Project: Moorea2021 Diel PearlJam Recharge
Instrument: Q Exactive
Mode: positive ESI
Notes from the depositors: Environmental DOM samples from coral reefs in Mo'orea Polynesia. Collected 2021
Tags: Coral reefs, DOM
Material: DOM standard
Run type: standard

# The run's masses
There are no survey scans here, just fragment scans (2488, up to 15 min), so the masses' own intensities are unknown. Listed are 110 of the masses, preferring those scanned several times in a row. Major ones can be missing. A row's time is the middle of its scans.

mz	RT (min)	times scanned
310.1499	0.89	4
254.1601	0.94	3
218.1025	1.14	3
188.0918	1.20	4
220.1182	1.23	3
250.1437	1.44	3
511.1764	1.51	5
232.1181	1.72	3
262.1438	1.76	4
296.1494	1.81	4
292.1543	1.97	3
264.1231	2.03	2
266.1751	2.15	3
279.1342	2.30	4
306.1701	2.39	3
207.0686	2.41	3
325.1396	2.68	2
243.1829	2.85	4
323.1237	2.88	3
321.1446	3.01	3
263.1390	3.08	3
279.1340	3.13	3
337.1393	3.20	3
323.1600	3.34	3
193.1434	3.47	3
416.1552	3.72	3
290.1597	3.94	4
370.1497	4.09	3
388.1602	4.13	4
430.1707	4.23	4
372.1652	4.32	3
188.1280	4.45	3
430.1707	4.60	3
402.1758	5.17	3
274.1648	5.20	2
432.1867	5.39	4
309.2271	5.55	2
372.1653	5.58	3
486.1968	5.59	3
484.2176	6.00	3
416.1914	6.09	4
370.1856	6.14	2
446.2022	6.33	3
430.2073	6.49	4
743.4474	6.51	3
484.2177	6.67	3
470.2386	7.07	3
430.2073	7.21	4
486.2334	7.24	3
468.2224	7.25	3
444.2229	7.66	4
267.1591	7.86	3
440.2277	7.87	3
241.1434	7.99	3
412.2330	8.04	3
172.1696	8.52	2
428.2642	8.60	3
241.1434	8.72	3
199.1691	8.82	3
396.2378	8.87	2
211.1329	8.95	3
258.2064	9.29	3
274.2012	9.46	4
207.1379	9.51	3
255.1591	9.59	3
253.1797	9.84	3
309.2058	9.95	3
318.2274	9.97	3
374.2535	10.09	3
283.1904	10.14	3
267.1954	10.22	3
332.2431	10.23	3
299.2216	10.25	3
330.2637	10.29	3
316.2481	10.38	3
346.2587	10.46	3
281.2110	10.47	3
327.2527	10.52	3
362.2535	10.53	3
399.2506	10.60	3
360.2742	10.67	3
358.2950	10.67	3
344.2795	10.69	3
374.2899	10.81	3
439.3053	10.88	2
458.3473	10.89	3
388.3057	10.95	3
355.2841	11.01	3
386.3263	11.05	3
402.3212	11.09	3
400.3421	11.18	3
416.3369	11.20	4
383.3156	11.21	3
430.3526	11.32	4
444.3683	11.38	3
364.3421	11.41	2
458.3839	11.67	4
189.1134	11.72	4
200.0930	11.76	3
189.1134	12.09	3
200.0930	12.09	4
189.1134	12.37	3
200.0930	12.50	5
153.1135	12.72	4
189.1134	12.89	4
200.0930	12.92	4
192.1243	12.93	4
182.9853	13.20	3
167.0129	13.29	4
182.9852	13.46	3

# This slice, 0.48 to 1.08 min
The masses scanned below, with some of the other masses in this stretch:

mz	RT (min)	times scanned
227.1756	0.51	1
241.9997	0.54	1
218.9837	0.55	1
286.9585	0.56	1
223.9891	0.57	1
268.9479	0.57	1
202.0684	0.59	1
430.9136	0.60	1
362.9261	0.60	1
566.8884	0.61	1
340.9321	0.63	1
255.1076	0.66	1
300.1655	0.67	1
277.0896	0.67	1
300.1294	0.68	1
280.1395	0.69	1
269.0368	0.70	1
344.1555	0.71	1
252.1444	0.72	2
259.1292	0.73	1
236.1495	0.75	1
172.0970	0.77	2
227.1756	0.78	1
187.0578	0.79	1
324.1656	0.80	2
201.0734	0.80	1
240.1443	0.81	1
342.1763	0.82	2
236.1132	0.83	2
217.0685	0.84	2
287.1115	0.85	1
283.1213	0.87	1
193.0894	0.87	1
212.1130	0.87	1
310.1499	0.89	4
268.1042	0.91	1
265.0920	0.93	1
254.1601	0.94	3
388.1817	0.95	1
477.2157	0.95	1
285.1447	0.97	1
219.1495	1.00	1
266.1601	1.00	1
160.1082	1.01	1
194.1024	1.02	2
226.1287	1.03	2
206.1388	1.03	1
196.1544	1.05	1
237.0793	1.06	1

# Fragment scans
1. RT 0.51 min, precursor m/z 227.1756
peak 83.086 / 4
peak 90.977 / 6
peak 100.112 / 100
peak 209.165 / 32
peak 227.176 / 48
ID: The ion is C12H23N2O2+. Estimated probability 1.00.
Peak formulas, by exact mass: m/z 83.086 C6H11+ | m/z 100.112 C6H14N+ | m/z 209.165 C12H21N2O+ loss of H2O | m/z 227.176 C12H23N2O2+ precursor

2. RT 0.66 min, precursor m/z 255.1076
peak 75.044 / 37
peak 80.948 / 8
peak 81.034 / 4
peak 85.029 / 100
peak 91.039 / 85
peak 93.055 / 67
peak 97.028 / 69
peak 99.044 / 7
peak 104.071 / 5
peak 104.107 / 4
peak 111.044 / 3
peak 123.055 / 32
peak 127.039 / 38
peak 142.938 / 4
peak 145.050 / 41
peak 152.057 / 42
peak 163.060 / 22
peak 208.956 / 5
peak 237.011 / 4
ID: Tentatively OCC(O)COC1OC(CO)C(O)C(O)C1O or a related isomer (C9H18O8, [M+H]+). Estimated probability 0.51.
Peak formulas, by exact mass: m/z 75.044 C3H7O2+ | m/z 85.029 C4H5O2+ | m/z 91.039 C3H7O3+ | m/z 93.055 C3H9O3+ | m/z 97.028 C5H5O2+ | m/z 99.044 C5H7O2+ | m/z 127.039 C6H7O3+ | m/z 145.050 C6H9O4+ | m/z 163.060 C6H11O5+ loss of C3H8O3

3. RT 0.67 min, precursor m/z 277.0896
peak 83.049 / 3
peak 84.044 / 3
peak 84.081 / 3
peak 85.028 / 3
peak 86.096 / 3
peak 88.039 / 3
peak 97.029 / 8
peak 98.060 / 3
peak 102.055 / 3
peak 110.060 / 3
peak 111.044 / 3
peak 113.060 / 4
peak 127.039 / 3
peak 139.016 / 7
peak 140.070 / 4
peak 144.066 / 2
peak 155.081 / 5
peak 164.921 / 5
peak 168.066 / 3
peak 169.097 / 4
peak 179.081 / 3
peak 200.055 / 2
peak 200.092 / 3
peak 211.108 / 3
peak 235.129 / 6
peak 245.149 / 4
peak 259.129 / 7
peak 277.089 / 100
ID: Elutes with scan 2, and together they fit one molecule, C9H18O8, as [M+H]+ there and [M+Na]+ here. From this scan alone: Fragments with one fitting formula: 169.097 C8H13N2O2+, 168.066 C8H10NO3+, 155.081 C7H11N2O2+, 144.066 C6H10NO3+, 140.070 C7H10NO2+, 127.039 C6H7O3+, 113.060 C6H9O2+, 111.044 C6H7O2+, 110.060 C6H8NO+, 102.055 C4H8NO2+, 98.060 C5H8NO+, 97.029 C5H5O2+, 88.039 C3H6NO2+, 86.096 C5H12N+, 85.028 C4H5O2+, 84.081 C5H10N+, 84.044 C4H6NO+, 83.049 C5H7O+. No formula scored well. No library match.

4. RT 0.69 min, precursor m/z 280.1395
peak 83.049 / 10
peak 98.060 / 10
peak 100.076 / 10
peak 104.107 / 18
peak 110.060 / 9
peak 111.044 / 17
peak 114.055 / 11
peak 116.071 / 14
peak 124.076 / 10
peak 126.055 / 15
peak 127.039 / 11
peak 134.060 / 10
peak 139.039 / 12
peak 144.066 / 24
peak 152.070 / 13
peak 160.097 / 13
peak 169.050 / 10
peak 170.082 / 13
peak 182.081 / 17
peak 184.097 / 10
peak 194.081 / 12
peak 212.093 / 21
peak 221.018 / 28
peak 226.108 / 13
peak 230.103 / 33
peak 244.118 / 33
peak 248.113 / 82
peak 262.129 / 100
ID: C11H22NO7+; most likely C11H21NO7 as [M+H]+. No structure assigned. Estimated probability 0.85.
Peak formulas, by exact mass: m/z 83.049 C5H7O+ | m/z 98.060 C5H8NO+ | m/z 100.076 C5H10NO+ | m/z 104.107 C5H14NO+ | m/z 110.060 C6H8NO+ | m/z 111.044 C6H7O2+ | m/z 114.055 C5H8NO2+ | m/z 116.071 C5H10NO2+ | m/z 124.076 C7H10NO+ | m/z 126.055 C6H8NO2+ | m/z 127.039 C6H7O3+ | m/z 134.060 C8H8NO+ | m/z 139.039 C7H7O3+ | m/z 144.066 C6H10NO3+ | m/z 152.070 C8H10NO2+ | m/z 160.097 C7H14NO3+ | m/z 169.050 C8H9O4+ | m/z 170.082 C8H12NO3+ | m/z 182.081 C9H12NO3+ | m/z 184.097 C9H14NO3+ | m/z 194.081 C10H12NO3+ | m/z 212.093 C10H14NO4+ | m/z 226.108 C11H16NO4+ loss of 3 H2O | m/z 230.103 C10H16NO5+ | m/z 244.118 C11H18NO5+ loss of 2 H2O | m/z 248.113 C10H18NO6+ loss of CH4O | m/z 262.129 C11H20NO6+ loss of H2O

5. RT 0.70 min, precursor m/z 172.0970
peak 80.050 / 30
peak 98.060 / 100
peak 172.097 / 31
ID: C8H14NO3+; most likely C8H13NO3 as [M+H]+. No structure assigned. Estimated probability 0.78.
Peak formulas, by exact mass: m/z 80.050 C5H6N+ loss of C3H8O3 | m/z 98.060 C5H8NO+ loss of C3H6O2 | m/z 172.097 C8H14NO3+ precursor

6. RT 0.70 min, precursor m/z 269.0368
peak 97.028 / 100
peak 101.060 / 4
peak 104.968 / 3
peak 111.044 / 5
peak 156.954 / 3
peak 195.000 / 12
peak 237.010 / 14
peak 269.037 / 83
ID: Mass differences fit CH4O to 237.010. Candidate ion formulas, none certain: C16H10ClO2+, score 0.10. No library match.

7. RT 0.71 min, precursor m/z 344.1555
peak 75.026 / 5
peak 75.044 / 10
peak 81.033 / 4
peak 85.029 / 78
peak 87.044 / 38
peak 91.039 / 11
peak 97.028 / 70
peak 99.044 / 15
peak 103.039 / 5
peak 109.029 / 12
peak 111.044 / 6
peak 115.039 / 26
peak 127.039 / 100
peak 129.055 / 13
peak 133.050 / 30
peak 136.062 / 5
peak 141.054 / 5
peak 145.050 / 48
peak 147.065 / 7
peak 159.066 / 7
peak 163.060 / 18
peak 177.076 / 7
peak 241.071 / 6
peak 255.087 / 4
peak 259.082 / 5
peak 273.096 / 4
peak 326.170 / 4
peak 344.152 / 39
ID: C12H26NO10+; most likely C12H22O10 as [M+NH4]+. No structure assigned. Estimated probability 0.99.
Peak formulas, by exact mass: m/z 75.044 C3H7O2+ | m/z 81.033 C5H5O+ | m/z 85.029 C4H5O2+ | m/z 87.044 C4H7O2+ | m/z 91.039 C3H7O3+ | m/z 97.028 C5H5O2+ | m/z 99.044 C5H7O2+ | m/z 103.039 C4H7O3+ | m/z 109.029 C6H5O2+ | m/z 111.044 C6H7O2+ | m/z 115.039 C5H7O3+ | m/z 127.039 C6H7O3+ | m/z 129.055 C6H9O3+ | m/z 133.050 C5H9O4+ | m/z 141.054 C7H9O3+ | m/z 145.050 C6H9O4+ | m/z 147.065 C6H11O4+ | m/z 159.066 C7H11O4+ | m/z 163.060 C6H11O5+ | m/z 177.076 C7H13O5+ | m/z 241.071 C11H13O6+ | m/z 259.082 C11H15O7+ | m/z 273.096 C12H17O7+ | m/z 344.152 C12H26NO10+ precursor

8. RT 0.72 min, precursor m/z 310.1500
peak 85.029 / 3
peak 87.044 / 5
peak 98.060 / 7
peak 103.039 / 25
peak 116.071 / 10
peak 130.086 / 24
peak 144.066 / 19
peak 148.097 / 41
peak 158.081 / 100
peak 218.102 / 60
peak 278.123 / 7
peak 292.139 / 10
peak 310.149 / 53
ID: The ion is C12H24NO8+. Estimated probability 0.97.
Peak formulas, by exact mass: m/z 87.044 C4H7O2+ | m/z 98.060 C5H8NO+ | m/z 103.039 C4H7O3+ | m/z 116.071 C5H10NO2+ | m/z 130.086 C6H12NO2+ | m/z 144.066 C6H10NO3+ | m/z 148.097 C6H14NO3+ | m/z 158.081 C7H12NO3+ | m/z 218.102 C9H16NO5+ loss of C3H8O3 | m/z 278.123 C11H20NO7+ loss of CH4O | m/z 292.139 C12H22NO7+ loss of H2O | m/z 310.149 C12H24NO8+ precursor

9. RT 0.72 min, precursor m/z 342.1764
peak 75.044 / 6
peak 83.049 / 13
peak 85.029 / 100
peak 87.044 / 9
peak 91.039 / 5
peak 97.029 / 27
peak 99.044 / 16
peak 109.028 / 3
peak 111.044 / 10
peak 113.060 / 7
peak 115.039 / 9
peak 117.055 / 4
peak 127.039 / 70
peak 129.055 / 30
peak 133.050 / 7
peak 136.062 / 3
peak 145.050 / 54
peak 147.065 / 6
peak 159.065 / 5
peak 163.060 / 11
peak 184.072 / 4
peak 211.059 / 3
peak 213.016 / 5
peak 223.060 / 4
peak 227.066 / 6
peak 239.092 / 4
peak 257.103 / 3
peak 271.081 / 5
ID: C13H28NO9+; most likely C13H24O9 as [M+NH4]+. No structure assigned. Estimated probability 0.91.
Peak formulas, by exact mass: m/z 75.044 C3H7O2+ | m/z 83.049 C5H7O+ | m/z 85.029 C4H5O2+ | m/z 87.044 C4H7O2+ | m/z 91.039 C3H7O3+ | m/z 97.029 C5H5O2+ | m/z 99.044 C5H7O2+ | m/z 111.044 C6H7O2+ | m/z 113.060 C6H9O2+ | m/z 115.039 C5H7O3+ | m/z 117.055 C5H9O3+ | m/z 127.039 C6H7O3+ | m/z 129.055 C6H9O3+ | m/z 133.050 C5H9O4+ | m/z 145.050 C6H9O4+ | m/z 147.065 C6H11O4+ | m/z 159.065 C7H11O4+ | m/z 163.060 C6H11O5+

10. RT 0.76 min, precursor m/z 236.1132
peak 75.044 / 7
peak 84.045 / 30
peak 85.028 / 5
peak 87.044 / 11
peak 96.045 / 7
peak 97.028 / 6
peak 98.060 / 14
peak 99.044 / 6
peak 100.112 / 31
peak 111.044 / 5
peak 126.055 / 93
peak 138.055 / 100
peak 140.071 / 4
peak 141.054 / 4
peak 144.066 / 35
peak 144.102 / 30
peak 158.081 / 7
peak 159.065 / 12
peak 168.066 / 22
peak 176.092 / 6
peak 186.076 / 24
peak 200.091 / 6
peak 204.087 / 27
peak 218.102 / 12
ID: [M+H]+ of C9H17NO6; probably Methyl 2-acetamido-2-deoxy-glucopyranoside, COC1OC(CO)C(O)C(O)C1NC(C)=O or a near isomer. Estimated probability 0.76.
Peak formulas, by exact mass: m/z 75.044 C3H7O2+ | m/z 84.045 C4H6NO+ | m/z 85.028 C4H5O2+ | m/z 87.044 C4H7O2+ | m/z 96.045 C5H6NO+ | m/z 97.028 C5H5O2+ | m/z 98.060 C5H8NO+ | m/z 99.044 C5H7O2+ | m/z 100.112 C6H14N+ | m/z 111.044 C6H7O2+ | m/z 126.055 C6H8NO2+ | m/z 138.055 C7H8NO2+ | m/z 140.071 C7H10NO2+ | m/z 141.054 C7H9O3+ | m/z 144.066 C6H10NO3+ loss of C3H8O3 | m/z 144.102 C7H14NO2+ loss of C2H4O4 | m/z 158.081 C7H12NO3+ loss of C2H6O3 | m/z 159.065 C7H11O4+ loss of C2H7NO2 | m/z 168.066 C8H10NO3+ | m/z 176.092 C7H14NO4+ loss of C2H4O2 | m/z 186.076 C8H12NO4+ | m/z 200.091 C9H14NO4+ loss of 2 H2O | m/z 204.087 C8H14NO5+ loss of CH4O | m/z 218.102 C9H16NO5+ loss of H2O

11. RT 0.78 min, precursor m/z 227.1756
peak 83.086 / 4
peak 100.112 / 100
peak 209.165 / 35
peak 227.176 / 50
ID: The ion is C12H23N2O2+. Estimated probability 1.00.
Peak formulas, by exact mass: m/z 100.112 C6H14N+ | m/z 209.165 C12H21N2O+ loss of H2O | m/z 227.176 C12H23N2O2+ precursor

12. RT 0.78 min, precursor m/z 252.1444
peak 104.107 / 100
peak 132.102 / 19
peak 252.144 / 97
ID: C10H22NO6+; most likely C10H22NO6 as [M]+. No structure assigned. Estimated probability 0.79.
Structure candidates for C10H22NO6 [M]+, most likely first: C[N+](C)(C)CCOC(=O)C(O)C(O)C(O)CO (in silico), p=20% | other, p=80%
Peak formulas, by exact mass: m/z 104.107 C5H14NO+ | m/z 132.102 C6H14NO2+ | m/z 252.144 C10H22NO6+ precursor

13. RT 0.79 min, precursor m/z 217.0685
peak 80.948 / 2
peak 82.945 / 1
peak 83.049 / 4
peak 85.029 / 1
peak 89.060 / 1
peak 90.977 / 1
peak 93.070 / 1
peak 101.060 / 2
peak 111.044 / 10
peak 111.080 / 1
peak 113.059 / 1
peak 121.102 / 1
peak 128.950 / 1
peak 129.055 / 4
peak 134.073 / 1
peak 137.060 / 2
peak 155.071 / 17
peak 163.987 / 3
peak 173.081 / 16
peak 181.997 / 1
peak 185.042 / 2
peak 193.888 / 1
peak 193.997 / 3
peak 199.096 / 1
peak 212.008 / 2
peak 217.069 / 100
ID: Tentative composition C7H14NaO6+. A better scan would help confirm this.

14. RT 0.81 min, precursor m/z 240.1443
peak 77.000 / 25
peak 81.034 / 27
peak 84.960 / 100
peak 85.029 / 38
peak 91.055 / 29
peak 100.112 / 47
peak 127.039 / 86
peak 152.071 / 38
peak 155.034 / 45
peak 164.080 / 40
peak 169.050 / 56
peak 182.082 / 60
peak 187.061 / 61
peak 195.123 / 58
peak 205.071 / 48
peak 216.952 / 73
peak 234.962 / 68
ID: Mass differences fit CH3NO to 195.123. Fragments with one fitting formula: 100.112 C6H14N+. No formula scored well. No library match.

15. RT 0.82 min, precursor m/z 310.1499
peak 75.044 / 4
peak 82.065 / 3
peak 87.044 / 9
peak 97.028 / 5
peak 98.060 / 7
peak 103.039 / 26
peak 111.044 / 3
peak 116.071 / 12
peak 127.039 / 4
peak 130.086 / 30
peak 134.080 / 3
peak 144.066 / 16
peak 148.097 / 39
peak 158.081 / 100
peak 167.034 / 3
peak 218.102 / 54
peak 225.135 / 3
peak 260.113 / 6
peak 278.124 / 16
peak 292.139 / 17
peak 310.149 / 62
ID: The ion is C12H24NO8+. Estimated probability 0.97.
Peak formulas, by exact mass: m/z 75.044 C3H7O2+ | m/z 87.044 C4H7O2+ | m/z 97.028 C5H5O2+ | m/z 98.060 C5H8NO+ | m/z 103.039 C4H7O3+ | m/z 116.071 C5H10NO2+ | m/z 130.086 C6H12NO2+ | m/z 144.066 C6H10NO3+ | m/z 148.097 C6H14NO3+ | m/z 158.081 C7H12NO3+ | m/z 218.102 C9H16NO5+ loss of C3H8O3 | m/z 260.113 C11H18NO6+ | m/z 278.124 C11H20NO7+ loss of CH4O | m/z 292.139 C12H22NO7+ loss of H2O | m/z 310.149 C12H24NO8+ precursor

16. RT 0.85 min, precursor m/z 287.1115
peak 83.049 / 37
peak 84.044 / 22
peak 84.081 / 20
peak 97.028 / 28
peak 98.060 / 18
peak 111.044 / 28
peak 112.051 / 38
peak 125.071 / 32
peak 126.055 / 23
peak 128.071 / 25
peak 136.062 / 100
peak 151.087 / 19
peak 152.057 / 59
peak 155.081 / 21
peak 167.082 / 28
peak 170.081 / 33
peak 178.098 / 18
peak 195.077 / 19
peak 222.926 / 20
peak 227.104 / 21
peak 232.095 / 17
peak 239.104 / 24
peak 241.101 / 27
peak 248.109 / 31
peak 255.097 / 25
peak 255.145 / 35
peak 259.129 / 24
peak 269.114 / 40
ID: Fragments with one fitting formula: 167.082 C8H11N2O2+, 155.081 C7H11N2O2+, 136.062 C5H6N5+, 128.071 C6H10NO2+, 126.055 C6H8NO2+, 125.071 C6H9N2O+, 112.051 C4H6N3O+, 111.044 C6H7O2+, 98.060 C5H8NO+, 97.028 C5H5O2+, 84.081 C5H10N+, 84.044 C4H6NO+, 83.049 C5H7O+. No formula scored well. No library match.

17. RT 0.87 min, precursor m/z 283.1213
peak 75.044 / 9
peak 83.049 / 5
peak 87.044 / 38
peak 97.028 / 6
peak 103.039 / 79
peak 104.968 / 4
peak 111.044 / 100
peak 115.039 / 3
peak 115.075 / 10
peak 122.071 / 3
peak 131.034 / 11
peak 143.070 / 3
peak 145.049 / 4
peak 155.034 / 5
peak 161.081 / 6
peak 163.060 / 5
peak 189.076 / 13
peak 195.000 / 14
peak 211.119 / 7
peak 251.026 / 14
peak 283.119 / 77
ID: Fragments with one fitting formula: 161.081 C7H13O4+, 115.075 C6H11O2+, 111.044 C6H7O2+, 103.039 C4H7O3+, 97.028 C5H5O2+, 87.044 C4H7O2+, 83.049 C5H7O+, 75.044 C3H7O2+. Candidate ion formulas, none certain: C11H23O6S+, score 0.36. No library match.

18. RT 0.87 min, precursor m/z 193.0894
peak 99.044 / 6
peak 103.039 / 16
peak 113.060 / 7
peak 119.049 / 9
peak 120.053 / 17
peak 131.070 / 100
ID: Tentative composition C8H17O3S+. Estimated probability 0.84.
Peak formulas, by exact mass: m/z 99.044 C5H7O2+ | m/z 103.039 C4H7O3+ loss of C4H10S | m/z 113.060 C6H9O2+ | m/z 131.070 C6H11O3+ loss of C2H6S

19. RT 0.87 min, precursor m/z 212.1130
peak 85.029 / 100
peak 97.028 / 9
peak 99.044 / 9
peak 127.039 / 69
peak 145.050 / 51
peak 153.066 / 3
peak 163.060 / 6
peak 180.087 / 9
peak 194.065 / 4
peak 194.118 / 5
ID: C7H18NO6+; most likely C7H14O6 as [M+NH4]+. No structure assigned. Estimated probability 0.97.
Structure candidates for C7H14O6 [M+NH4]+, most likely first: Methyl beta-galactoside, COC1OC(CO)C(O)C(O)C1O, p=50% | 1-(5-hydroxy-4-methoxy-1,3-dioxan-2-yl)ethane-1,2-diol, COC1OC(C(O)CO)OCC1O, p=11% | other, p=39%
Peak formulas, by exact mass: m/z 85.029 C4H5O2+ | m/z 97.028 C5H5O2+ | m/z 99.044 C5H7O2+ | m/z 127.039 C6H7O3+ | m/z 145.050 C6H9O4+ | m/z 163.060 C6H11O5+ | m/z 180.087 C6H14NO5+ loss of CH4O

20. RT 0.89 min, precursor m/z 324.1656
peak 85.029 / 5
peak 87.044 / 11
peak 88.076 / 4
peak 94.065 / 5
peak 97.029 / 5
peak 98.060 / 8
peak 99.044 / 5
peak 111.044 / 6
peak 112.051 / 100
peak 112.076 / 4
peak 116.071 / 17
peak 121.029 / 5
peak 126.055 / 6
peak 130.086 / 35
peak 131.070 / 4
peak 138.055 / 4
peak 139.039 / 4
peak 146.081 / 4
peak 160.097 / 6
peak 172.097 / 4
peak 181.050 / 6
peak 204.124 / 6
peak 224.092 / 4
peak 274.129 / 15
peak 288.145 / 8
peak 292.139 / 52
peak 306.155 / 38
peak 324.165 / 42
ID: C13H26NO8+; most likely C13H25NO8 as [M+H]+. No structure assigned. A better scan would help confirm this. Estimated probability 0.91.
Peak formulas, by exact mass: m/z 85.029 C4H5O2+ | m/z 87.044 C4H7O2+ | m/z 88.076 C4H10NO+ | m/z 94.065 C6H8N+ | m/z 97.029 C5H5O2+ | m/z 98.060 C5H8NO+ | m/z 99.044 C5H7O2+ | m/z 111.044 C6H7O2+ | m/z 116.071 C5H10NO2+ | m/z 121.029 C7H5O2+ | m/z 126.055 C6H8NO2+ | m/z 130.086 C6H12NO2+ | m/z 138.055 C7H8NO2+ | m/z 160.097 C7H14NO3+ | m/z 204.124 C9H18NO4+ | m/z 224.092 C11H14NO4+ | m/z 274.129 C12H20NO6+ | m/z 292.139 C12H22NO7+ loss of CH4O | m/z 306.155 C13H24NO7+ loss of H2O | m/z 324.165 C13H26NO8+ precursor

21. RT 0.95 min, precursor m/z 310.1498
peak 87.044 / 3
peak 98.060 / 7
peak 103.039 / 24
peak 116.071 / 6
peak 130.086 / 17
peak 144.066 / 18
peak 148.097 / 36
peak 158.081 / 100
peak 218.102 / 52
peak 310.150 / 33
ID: C12H24NO8+; most likely C12H23NO8 as [M+H]+. No structure assigned. Estimated probability 0.92.
Structure candidates for C12H23NO8 [M+H]+, most likely first: COC1OC(CC2(CO)NCC(O)C2O)C(O)C(O)C1O, p=7% | COC1OC(CN2CC(O)C(O)C2CO)C(O)C(O)C1O, p=5% | other, p=88%
Peak formulas, by exact mass: m/z 98.060 C5H8NO+ | m/z 103.039 C4H7O3+ | m/z 116.071 C5H10NO2+ | m/z 130.086 C6H12NO2+ | m/z 144.066 C6H10NO3+ | m/z 148.097 C6H14NO3+ | m/z 158.081 C7H12NO3+ | m/z 218.102 C9H16NO5+ loss of C3H8O3 | m/z 310.150 C12H24NO8+ precursor

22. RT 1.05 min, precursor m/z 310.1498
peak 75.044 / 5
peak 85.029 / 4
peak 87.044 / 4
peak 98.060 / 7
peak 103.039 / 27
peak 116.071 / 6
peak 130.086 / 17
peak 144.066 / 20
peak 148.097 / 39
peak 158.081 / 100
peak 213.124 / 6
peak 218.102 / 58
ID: C12H24NO8+; most likely C12H23NO8 as [M+H]+. No structure assigned. Estimated probability 0.92.
Structure candidates for C12H23NO8 [M+H]+, most likely first: COC1OC(CC2(CO)NCC(O)C2O)C(O)C(O)C1O, p=7% | COC1OC(CN2CC(O)C(O)C2CO)C(O)C(O)C1O, p=5% | other, p=88%
Peak formulas, by exact mass: m/z 75.044 C3H7O2+ | m/z 98.060 C5H8NO+ | m/z 103.039 C4H7O3+ | m/z 116.071 C5H10NO2+ | m/z 130.086 C6H12NO2+ | m/z 144.066 C6H10NO3+ | m/z 148.097 C6H14NO3+ | m/z 158.081 C7H12NO3+ | m/z 218.102 C9H16NO5+ loss of C3H8O3

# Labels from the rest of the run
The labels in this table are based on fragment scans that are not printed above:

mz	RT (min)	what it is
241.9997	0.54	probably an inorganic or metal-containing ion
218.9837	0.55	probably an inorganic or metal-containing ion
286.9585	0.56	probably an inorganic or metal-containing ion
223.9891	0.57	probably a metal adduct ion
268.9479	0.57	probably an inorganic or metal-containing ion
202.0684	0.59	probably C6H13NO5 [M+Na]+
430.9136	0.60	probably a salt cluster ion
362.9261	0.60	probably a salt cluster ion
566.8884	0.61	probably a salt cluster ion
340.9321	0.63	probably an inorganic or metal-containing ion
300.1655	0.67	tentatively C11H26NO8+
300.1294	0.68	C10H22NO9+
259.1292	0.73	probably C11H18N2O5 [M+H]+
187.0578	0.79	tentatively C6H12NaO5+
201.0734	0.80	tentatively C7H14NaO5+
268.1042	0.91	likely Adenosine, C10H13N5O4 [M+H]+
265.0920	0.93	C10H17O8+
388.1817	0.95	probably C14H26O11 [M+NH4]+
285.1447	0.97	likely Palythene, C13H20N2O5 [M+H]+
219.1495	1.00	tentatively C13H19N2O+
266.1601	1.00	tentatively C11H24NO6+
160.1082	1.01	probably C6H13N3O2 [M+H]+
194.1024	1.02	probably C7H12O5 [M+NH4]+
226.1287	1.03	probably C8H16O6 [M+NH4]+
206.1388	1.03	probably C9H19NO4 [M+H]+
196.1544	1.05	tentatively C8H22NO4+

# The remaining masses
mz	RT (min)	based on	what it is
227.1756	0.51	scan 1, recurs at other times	C12H23N2O2+ (perhaps background, or a peak's tail)
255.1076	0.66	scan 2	tentatively OCC(O)COC1OC(CO)C(O)C(O)C1O or an isomer, C9H18O8 [M+H]+
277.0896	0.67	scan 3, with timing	probably [M+Na]+ of the molecule that gives 255.1076 (tentatively OCC(O)COC1OC(CO)C(O)C(O)C1O or an isomer)
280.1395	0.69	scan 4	probably C11H21NO7 [M+H]+
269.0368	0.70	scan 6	unassigned
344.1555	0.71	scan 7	probably C12H22O10 [M+NH4]+
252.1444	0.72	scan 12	probably C10H22NO6 [M]+
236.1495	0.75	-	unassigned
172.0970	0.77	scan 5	probably C8H13NO3 [M+H]+
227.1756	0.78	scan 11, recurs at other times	C12H23N2O2+ (perhaps background, or a peak's tail)
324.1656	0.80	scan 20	probably C13H25NO8 [M+H]+
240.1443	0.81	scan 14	unassigned
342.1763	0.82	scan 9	probably C13H24O9 [M+NH4]+
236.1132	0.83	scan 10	likely Methyl 2-acetamido-2-deoxy-glucopyranoside or an isomer, C9H17NO6 [M+H]+
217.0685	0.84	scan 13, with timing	probably [M+Na]+ of the molecule that gives 212.1130 (C7H14O6)
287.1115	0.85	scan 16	unassigned
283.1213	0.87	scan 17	unassigned
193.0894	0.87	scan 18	tentatively C8H17O3S+
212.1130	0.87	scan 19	probably C7H14O6 [M+NH4]+
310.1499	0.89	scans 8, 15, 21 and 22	probably C12H23NO8 [M+H]+
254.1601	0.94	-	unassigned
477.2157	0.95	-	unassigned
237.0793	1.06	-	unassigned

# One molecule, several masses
- At 0.66 min, 2 masses probably come from one molecule, tentatively OCC(O)COC1OC(CO)C(O)C(O)C1O or an isomer (C9H18O8): 255.1076 [M+H]+ and 277.0896 [M+Na]+.
- At 0.87 min, 2 masses probably come from one molecule, C7H14O6: 212.1130 [M+NH4]+ and 217.0685 [M+Na]+.